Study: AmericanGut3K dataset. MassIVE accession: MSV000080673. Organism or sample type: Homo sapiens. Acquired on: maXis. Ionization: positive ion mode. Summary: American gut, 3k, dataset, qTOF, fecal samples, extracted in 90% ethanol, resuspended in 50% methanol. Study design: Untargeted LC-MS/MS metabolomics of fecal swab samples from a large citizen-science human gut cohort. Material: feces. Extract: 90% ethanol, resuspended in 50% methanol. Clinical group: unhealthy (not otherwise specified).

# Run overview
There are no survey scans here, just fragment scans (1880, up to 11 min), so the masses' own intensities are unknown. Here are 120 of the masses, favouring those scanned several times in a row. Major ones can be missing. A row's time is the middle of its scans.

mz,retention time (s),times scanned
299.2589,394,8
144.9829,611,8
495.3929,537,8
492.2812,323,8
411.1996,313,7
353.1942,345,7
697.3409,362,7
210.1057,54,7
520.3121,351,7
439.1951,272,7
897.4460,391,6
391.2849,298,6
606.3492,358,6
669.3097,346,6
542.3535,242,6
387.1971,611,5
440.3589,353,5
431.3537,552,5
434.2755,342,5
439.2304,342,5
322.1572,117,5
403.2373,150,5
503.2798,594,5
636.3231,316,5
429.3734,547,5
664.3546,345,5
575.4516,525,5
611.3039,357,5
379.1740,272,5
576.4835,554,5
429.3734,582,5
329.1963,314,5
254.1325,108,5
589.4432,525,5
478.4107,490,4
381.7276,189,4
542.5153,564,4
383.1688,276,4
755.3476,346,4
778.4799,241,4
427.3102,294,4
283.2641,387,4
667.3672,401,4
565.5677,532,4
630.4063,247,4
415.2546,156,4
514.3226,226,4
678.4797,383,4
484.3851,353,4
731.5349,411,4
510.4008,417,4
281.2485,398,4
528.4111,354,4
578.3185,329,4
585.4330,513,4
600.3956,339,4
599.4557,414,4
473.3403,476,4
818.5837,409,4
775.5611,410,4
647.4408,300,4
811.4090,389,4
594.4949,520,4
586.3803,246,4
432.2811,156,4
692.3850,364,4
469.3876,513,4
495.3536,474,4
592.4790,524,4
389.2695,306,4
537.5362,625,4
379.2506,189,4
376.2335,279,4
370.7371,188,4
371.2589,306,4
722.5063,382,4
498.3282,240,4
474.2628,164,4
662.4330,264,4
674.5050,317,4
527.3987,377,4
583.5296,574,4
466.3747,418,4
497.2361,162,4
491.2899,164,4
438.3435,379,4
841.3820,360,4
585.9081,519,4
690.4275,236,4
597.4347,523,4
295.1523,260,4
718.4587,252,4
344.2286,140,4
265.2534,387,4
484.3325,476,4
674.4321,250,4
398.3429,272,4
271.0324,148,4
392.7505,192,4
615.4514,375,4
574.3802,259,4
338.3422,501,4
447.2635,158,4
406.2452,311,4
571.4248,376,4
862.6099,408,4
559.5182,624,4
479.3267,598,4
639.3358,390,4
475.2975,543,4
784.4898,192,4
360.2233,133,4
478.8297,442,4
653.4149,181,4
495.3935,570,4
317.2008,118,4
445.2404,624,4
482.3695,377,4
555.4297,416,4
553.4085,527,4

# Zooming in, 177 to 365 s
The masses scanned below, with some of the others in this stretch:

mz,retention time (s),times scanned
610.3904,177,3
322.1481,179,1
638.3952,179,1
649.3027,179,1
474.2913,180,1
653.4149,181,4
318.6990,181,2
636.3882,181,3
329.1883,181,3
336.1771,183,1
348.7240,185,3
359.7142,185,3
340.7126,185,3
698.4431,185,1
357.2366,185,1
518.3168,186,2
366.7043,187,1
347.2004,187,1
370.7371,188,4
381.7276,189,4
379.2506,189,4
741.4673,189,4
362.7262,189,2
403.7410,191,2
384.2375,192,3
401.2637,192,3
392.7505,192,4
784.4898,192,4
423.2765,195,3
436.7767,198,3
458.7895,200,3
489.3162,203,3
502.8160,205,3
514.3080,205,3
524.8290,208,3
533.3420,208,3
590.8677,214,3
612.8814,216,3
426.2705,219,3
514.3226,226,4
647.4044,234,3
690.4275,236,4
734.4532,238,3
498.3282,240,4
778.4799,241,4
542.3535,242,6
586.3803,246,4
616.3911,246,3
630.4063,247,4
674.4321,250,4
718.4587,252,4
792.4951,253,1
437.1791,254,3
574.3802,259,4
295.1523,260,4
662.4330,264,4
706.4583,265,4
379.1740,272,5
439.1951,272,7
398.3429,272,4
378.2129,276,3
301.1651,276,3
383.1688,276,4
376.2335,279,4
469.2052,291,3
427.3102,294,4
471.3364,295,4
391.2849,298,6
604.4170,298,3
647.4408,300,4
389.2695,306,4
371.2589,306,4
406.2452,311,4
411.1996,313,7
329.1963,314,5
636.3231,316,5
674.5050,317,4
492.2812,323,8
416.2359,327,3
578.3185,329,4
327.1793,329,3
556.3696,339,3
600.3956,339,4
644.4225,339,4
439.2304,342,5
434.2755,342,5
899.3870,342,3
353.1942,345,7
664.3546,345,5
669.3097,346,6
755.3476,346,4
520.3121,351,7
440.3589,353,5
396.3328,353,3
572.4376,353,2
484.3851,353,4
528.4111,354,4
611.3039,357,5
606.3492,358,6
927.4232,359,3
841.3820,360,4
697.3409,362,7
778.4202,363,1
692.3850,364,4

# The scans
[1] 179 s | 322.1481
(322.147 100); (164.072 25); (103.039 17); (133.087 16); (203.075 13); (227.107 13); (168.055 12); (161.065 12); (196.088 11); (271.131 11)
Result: By mass alone: 103.039 C4H7O3+.

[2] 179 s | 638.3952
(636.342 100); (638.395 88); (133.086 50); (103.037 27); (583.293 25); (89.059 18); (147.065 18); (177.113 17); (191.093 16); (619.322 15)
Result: Best ion formula, uncertain: C27H60NO15+.

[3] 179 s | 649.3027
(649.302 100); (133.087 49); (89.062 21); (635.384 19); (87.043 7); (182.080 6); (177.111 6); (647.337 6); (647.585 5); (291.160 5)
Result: Unknown.

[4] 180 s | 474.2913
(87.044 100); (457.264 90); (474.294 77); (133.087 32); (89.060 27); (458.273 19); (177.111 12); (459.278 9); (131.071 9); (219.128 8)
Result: Losses from the precursor: NH3 to 457.264. By mass alone: 131.071 C6H11O3+, 89.060 C4H9O2+, 87.044 C4H7O2+.

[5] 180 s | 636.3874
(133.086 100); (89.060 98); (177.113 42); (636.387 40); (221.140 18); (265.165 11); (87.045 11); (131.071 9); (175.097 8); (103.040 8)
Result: By mass alone: 131.071 C6H11O3+, 103.040 C4H7O3+, 89.060 C4H9O2+, 87.045 C4H7O2+.

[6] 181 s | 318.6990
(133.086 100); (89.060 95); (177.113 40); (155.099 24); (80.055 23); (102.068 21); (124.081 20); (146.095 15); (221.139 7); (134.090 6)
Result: By mass alone: 89.060 C4H9O2+.

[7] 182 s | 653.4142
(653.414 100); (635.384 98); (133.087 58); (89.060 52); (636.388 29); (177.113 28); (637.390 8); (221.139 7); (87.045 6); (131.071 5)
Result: By mass alone: 89.060 C4H9O2+, 87.045 C4H7O2+.

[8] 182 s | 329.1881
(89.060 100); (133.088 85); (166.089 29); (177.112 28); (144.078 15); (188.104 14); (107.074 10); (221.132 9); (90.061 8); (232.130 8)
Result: Best ion formula, uncertain: C19H25N2O3+. A better scan would help confirm this. Estimated probability 0.74.
Peak formulas, by exact mass: 221.132 C17H17+

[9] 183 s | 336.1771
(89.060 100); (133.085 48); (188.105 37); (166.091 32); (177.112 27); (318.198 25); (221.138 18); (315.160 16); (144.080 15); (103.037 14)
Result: By mass alone: 144.080 C10H10N+, 89.060 C4H9O2+.

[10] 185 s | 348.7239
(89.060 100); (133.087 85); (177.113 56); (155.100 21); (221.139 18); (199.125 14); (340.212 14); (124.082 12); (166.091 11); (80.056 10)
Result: By mass alone: 89.060 C4H9O2+.

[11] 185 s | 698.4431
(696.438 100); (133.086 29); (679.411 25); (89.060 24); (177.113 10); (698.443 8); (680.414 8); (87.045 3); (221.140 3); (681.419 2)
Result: [M+NH4]+ of C30H62O16; best candidate, uncertain: HO-PEG15-OH, OCCOCCOCCOCCOCCOCCOCCOCCOCCOCCOCCOCCOCCOCCOCCO. The selected precursor is its M+2 isotope peak. Estimated probability 0.60.

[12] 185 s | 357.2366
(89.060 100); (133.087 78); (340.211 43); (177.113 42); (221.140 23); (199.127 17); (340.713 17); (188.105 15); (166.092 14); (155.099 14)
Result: Losses from the precursor: NH3 to 340.211. By mass alone: 89.060 C4H9O2+.

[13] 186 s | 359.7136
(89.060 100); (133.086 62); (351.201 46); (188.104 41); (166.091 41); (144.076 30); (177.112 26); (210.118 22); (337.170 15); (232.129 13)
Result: By mass alone: 89.060 C4H9O2+.

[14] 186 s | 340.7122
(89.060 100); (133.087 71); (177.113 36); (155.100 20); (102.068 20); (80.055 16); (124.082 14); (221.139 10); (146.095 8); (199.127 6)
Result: By mass alone: 89.060 C4H9O2+.

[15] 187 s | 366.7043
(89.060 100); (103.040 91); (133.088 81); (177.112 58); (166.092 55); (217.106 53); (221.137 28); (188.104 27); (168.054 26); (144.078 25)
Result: By mass alone: 103.040 C4H7O3+, 89.060 C4H9O2+.

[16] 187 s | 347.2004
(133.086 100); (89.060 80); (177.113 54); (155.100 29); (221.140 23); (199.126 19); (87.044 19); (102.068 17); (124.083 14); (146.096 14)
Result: Reads as magnesium adduct ion (MgC18H31N2OS+). Estimated probability 0.64.

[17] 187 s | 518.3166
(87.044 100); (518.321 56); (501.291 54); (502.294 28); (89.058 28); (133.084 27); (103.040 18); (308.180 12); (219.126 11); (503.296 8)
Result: Losses from the precursor: NH3 to 501.291. By mass alone: 87.044 C4H7O2+.

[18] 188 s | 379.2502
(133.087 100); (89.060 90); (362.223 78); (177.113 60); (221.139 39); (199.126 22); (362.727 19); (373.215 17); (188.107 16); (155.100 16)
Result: Best ion formula, uncertain: C22H35O5+. A better scan would help confirm this.

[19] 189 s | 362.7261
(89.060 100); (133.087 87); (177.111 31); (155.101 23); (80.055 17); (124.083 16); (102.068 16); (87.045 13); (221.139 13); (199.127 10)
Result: By mass alone: 89.060 C4H9O2+.

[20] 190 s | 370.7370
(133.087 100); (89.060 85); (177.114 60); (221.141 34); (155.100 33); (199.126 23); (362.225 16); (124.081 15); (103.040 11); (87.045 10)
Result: By mass alone: 89.060 C4H9O2+.

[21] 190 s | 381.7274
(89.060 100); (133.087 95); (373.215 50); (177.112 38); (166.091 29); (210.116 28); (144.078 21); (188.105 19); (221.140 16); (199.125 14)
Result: By mass alone: 89.060 C4H9O2+.

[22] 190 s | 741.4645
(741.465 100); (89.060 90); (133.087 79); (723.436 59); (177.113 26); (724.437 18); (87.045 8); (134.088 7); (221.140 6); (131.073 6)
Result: By mass alone: 89.060 C4H9O2+.

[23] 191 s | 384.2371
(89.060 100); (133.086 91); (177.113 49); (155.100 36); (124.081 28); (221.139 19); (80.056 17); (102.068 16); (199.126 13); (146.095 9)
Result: Best ion formula, uncertain: C20H34NO6+. A better scan would help confirm this. Estimated probability 0.83.
Peak formulas, by exact mass: 89.060 C4H9O2+; 221.139 C10H21O5+

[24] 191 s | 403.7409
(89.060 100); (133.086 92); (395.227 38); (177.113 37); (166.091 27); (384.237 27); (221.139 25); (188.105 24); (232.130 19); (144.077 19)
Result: By mass alone: 89.060 C4H9O2+.

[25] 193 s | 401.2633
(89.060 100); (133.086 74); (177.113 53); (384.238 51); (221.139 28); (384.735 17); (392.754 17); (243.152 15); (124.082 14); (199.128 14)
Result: Best ion formula, uncertain: C20H37N2O6+. A better scan would help confirm this. Estimated probability 0.70.
Peak formulas, by exact mass: 89.060 C4H9O2+; 221.139 C10H21O5+; 384.238 C20H34NO6+

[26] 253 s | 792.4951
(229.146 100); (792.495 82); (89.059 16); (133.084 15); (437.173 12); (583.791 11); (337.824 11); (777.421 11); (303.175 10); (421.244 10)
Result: By mass alone: 89.059 C4H9O2+.

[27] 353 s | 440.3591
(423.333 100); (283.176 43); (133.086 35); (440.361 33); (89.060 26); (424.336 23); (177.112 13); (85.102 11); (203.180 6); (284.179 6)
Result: [M+NH4]+ of C22H46O7; a weak lead is CCCCCCCCCCOCCOCCOCCOCCOCCOCCO or something close to it. Estimated probability 0.62.
Peak formulas, by exact mass: 85.102 C6H13+; 89.060 C4H9O2+; 203.180 C15H23+; 283.176 C12H27O7+; 423.333 C22H47O7+; 440.361 precursor

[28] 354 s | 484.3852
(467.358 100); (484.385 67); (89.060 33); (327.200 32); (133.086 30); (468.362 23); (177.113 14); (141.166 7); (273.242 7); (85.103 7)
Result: [M+NH4]+ of C24H50O8; a weak lead is CCCCCCCCCCOCCOCCOCCOCCOCCOCCOCCO or something close to it. Estimated probability 0.59. Class: Organooxygen compounds.
Peak formulas, by exact mass: 89.060 C4H9O2+; 327.200 C14H31O8+; 467.358 C24H51O8+; 484.385 precursor

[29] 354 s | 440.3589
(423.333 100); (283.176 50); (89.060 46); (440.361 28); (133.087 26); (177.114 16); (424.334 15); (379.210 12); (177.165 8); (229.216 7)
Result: [M+NH4]+ of C22H46O7; a weak lead is CCCCCCCCCCOCCOCCOCCOCCOCCOCCO or something close to it. Estimated probability 0.61. Class: Organooxygen compounds.
Peak formulas, by exact mass: 89.060 C4H9O2+; 229.216 C14H29O2+; 283.176 C12H27O7+; 423.333 C22H47O7+; 440.361 precursor

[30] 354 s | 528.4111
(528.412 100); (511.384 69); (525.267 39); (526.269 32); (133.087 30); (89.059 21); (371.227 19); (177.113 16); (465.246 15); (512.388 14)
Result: C26H58NO9+; most likely C26H54O9 as [M+NH4]+. No structure assigned.

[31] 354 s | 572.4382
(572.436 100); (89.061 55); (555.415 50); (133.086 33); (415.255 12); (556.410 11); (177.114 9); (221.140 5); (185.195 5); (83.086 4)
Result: Best ion formula, uncertain: C28H62NO10+. A better scan would help confirm this.

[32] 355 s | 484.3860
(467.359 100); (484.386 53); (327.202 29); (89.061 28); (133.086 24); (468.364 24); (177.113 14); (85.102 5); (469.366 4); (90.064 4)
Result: Best ion formula, uncertain: C24H54NO8+. A better scan would help confirm this. Estimated probability 0.69.
Chance of each structure for C24H50O8 [M+NH4]+: CCCCCCCCCCOCCOCCOCCOCCOCCOCCOCCO: 24%; other: 76%
Peak formulas, by exact mass: 327.202 C14H31O8+; 467.359 C24H51O8+; 484.386 precursor

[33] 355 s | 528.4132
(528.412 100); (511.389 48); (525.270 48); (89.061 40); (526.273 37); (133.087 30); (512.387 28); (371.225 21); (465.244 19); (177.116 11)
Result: Best ion formula, uncertain: C26H58NO9+. A better scan would help confirm this.

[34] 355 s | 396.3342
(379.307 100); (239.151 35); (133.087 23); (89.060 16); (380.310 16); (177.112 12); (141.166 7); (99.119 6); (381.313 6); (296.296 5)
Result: The ion is C20H46NO6+. A better scan would help confirm this.

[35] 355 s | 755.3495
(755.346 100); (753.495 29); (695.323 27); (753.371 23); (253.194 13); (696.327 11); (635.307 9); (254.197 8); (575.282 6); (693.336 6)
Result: Losses from the precursor: C6H12O6 to 575.282.

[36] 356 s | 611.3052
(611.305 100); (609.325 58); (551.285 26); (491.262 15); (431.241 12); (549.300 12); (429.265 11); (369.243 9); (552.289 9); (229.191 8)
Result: Best ion formula, uncertain: C29H48NaO12+. A better scan would help confirm this. Estimated probability 0.77.
Peak formulas, by exact mass: 429.265 C26H37O5+; 431.241 C23H36NaO6+; 549.300 C28H46NaO9+; 551.285 C29H43O10+; 611.305 precursor

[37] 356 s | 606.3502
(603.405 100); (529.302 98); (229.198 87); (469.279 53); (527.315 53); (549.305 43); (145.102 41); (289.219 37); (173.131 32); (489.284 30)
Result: Best ion formula, uncertain: C29H52NO12+. A better scan would help confirm this.

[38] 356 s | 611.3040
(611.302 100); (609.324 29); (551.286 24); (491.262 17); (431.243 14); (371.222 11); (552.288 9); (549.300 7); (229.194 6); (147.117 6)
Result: Best ion formula, uncertain: C29H48NaO12+. A better scan would help confirm this. Estimated probability 0.88.
Peak formulas, by exact mass: 147.117 C11H15+; 229.194 C17H25+; 549.300 C28H46NaO9+; 551.286 C29H43O10+; 611.302 precursor

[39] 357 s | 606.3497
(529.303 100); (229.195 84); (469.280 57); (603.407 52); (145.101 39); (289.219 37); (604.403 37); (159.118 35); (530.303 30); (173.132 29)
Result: Best ion formula, uncertain: C29H52NO12+. A better scan would help confirm this. Estimated probability 0.78.
Peak formulas, by exact mass: 145.101 C11H13+; 173.132 C13H17+; 229.195 C17H25+; 469.280 C25H41O8+; 529.303 C27H45O10+

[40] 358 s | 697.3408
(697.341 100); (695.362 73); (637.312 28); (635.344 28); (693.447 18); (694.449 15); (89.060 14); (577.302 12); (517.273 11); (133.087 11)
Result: Best ion formula, uncertain: C33H54NaO14+. A better scan would help confirm this.

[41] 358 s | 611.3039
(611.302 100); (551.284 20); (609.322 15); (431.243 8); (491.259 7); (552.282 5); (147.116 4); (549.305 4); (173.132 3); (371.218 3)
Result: Best ion formula, uncertain: C29H48NaO12+. A better scan would help confirm this. Estimated probability 0.88.
Peak formulas, by exact mass: 147.116 C11H15+; 173.132 C13H17+; 371.218 C21H32NaO4+; 491.259 C25H40NaO8+; 549.305 C28H46NaO9+; 611.302 precursor

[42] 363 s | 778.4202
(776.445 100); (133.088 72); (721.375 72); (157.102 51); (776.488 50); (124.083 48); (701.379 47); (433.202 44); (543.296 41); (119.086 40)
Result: By mass alone: 157.102 C12H13+, 119.086 C9H11+.

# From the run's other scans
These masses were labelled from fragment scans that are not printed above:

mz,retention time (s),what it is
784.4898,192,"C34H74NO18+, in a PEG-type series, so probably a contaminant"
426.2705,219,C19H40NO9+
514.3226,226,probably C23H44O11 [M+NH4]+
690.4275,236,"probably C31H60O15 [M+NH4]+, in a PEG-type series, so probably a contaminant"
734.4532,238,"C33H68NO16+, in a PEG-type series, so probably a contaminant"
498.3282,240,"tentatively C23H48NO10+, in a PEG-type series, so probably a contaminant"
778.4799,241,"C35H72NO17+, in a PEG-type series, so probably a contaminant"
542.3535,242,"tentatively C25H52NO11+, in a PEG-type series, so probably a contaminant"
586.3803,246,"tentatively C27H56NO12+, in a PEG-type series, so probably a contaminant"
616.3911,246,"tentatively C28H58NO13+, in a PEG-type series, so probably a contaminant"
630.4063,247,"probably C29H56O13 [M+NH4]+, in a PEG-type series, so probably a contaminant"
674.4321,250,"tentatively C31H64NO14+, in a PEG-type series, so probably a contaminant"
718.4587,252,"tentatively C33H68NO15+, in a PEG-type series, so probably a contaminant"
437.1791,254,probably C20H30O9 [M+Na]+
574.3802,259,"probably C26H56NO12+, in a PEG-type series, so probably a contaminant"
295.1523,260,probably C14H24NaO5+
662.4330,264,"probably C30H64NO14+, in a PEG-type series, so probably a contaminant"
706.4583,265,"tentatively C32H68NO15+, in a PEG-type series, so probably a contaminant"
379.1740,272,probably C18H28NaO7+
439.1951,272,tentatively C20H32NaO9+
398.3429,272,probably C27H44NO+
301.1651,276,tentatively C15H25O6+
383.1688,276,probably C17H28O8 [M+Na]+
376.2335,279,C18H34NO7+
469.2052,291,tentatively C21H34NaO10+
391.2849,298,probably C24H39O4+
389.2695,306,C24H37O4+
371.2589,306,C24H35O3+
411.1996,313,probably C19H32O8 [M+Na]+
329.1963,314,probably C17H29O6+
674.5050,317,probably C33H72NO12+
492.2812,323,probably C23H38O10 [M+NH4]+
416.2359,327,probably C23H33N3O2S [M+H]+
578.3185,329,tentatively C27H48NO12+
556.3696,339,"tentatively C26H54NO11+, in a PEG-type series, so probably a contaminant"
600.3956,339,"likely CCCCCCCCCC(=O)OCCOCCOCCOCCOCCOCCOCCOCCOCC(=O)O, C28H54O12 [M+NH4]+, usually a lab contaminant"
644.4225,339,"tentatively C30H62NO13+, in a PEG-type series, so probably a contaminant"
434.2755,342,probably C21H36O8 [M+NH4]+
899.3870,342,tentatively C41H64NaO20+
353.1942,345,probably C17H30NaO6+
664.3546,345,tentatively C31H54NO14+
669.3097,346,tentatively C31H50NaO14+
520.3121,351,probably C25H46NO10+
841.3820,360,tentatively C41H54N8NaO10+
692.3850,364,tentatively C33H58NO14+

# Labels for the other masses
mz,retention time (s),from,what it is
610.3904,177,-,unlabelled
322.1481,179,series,"likely an ethoxylated polymer, one of a series 44.026 Da apart in neutral mass"
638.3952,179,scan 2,tentatively C27H60NO15+
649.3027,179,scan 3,unlabelled
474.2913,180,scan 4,unlabelled
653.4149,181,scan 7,unlabelled
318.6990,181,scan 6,unlabelled
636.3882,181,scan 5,unlabelled
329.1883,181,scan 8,tentatively C19H25N2O3+
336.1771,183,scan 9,unlabelled
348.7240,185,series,"likely an ethoxylated polymer, one of a series 44.026 Da apart in neutral mass"
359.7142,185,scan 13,unlabelled
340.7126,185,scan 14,unlabelled
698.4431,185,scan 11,perhaps an isotope peak of C30H66NO16+
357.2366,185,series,"likely an ethoxylated polymer, one of a series 44.026 Da apart in neutral mass"
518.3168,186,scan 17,unlabelled
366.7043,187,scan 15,unlabelled
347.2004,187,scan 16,probably a magnesium adduct ion
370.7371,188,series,"likely an ethoxylated polymer, one of a series 44.026 Da apart in neutral mass"
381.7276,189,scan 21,unlabelled
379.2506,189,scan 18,"tentatively C22H35O5+, in a PEG-type series, so probably a contaminant"
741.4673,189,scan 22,unlabelled
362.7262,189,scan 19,unlabelled
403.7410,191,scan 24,unlabelled
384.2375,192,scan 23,tentatively C20H34NO6+
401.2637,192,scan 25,tentatively C20H37N2O6+
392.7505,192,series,"likely an ethoxylated polymer, one of a series 44.026 Da apart in neutral mass"
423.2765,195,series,"likely an ethoxylated polymer, one of a series 44.026 Da apart in neutral mass"
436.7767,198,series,"likely an ethoxylated polymer, one of a series 44.026 Da apart in neutral mass"
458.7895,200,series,"likely an ethoxylated polymer, one of a series 44.026 Da apart in neutral mass"
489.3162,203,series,"likely an ethoxylated polymer, one of a series 44.026 Da apart in neutral mass"
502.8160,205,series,"likely an ethoxylated polymer, one of a series 44.026 Da apart in neutral mass"
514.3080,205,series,"likely an ethoxylated polymer, one of a series 44.026 Da apart in neutral mass"
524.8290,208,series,"likely an ethoxylated polymer, one of a series 44.026 Da apart in neutral mass"
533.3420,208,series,"likely an ethoxylated polymer, one of a series 44.026 Da apart in neutral mass"
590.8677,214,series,"likely an ethoxylated polymer, one of a series 44.026 Da apart in neutral mass"
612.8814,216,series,"likely an ethoxylated polymer, one of a series 44.026 Da apart in neutral mass"
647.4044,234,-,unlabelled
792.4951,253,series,"likely an ethoxylated polymer, one of a series 44.026 Da apart in neutral mass"
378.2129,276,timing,probably [M+NH4]+ of the molecule that gives 383.1688 (C17H28O8)
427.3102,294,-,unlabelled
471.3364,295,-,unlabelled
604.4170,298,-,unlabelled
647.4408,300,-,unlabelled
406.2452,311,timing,probably [M+NH4]+ of the molecule that gives 411.1996 (C19H32O8)
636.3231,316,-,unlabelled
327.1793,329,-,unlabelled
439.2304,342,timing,probably [M+Na]+ of the molecule that gives 434.2755 (C21H36O8)
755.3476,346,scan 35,unlabelled
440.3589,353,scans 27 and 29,"tentatively CCCCCCCCCCOCCOCCOCCOCCOCCOCCO or an isomer, C22H46O7 [M+NH4]+, usually a lab contaminant"
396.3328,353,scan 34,"probably C20H46NO6+, in a PEG-type series, so probably a contaminant"
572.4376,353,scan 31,"tentatively C28H62NO10+, in a PEG-type series, so probably a contaminant"
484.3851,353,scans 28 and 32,"tentatively CCCCCCCCCCOCCOCCOCCOCCOCCOCCOCCO or an isomer, C24H50O8 [M+NH4]+, usually a lab contaminant"
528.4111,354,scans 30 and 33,"probably C26H54O9 [M+NH4]+, in a PEG-type series, so probably a contaminant"
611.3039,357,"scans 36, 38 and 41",tentatively C29H48NaO12+
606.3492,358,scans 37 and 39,tentatively C29H52NO12+
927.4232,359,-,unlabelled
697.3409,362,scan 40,tentatively C33H54NaO14+
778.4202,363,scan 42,unlabelled

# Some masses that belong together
- At 276 s, 2 masses probably come from one molecule, C17H28O8: 383.1688 [M+Na]+ and 378.2129 [M+NH4]+.
- At 313 s, 2 masses probably come from one molecule, C19H32O8: 411.1996 [M+Na]+ and 406.2452 [M+NH4]+.
- At 342 s, 2 masses probably come from one molecule, C21H36O8: 434.2755 [M+NH4]+ and 439.2304 [M+Na]+.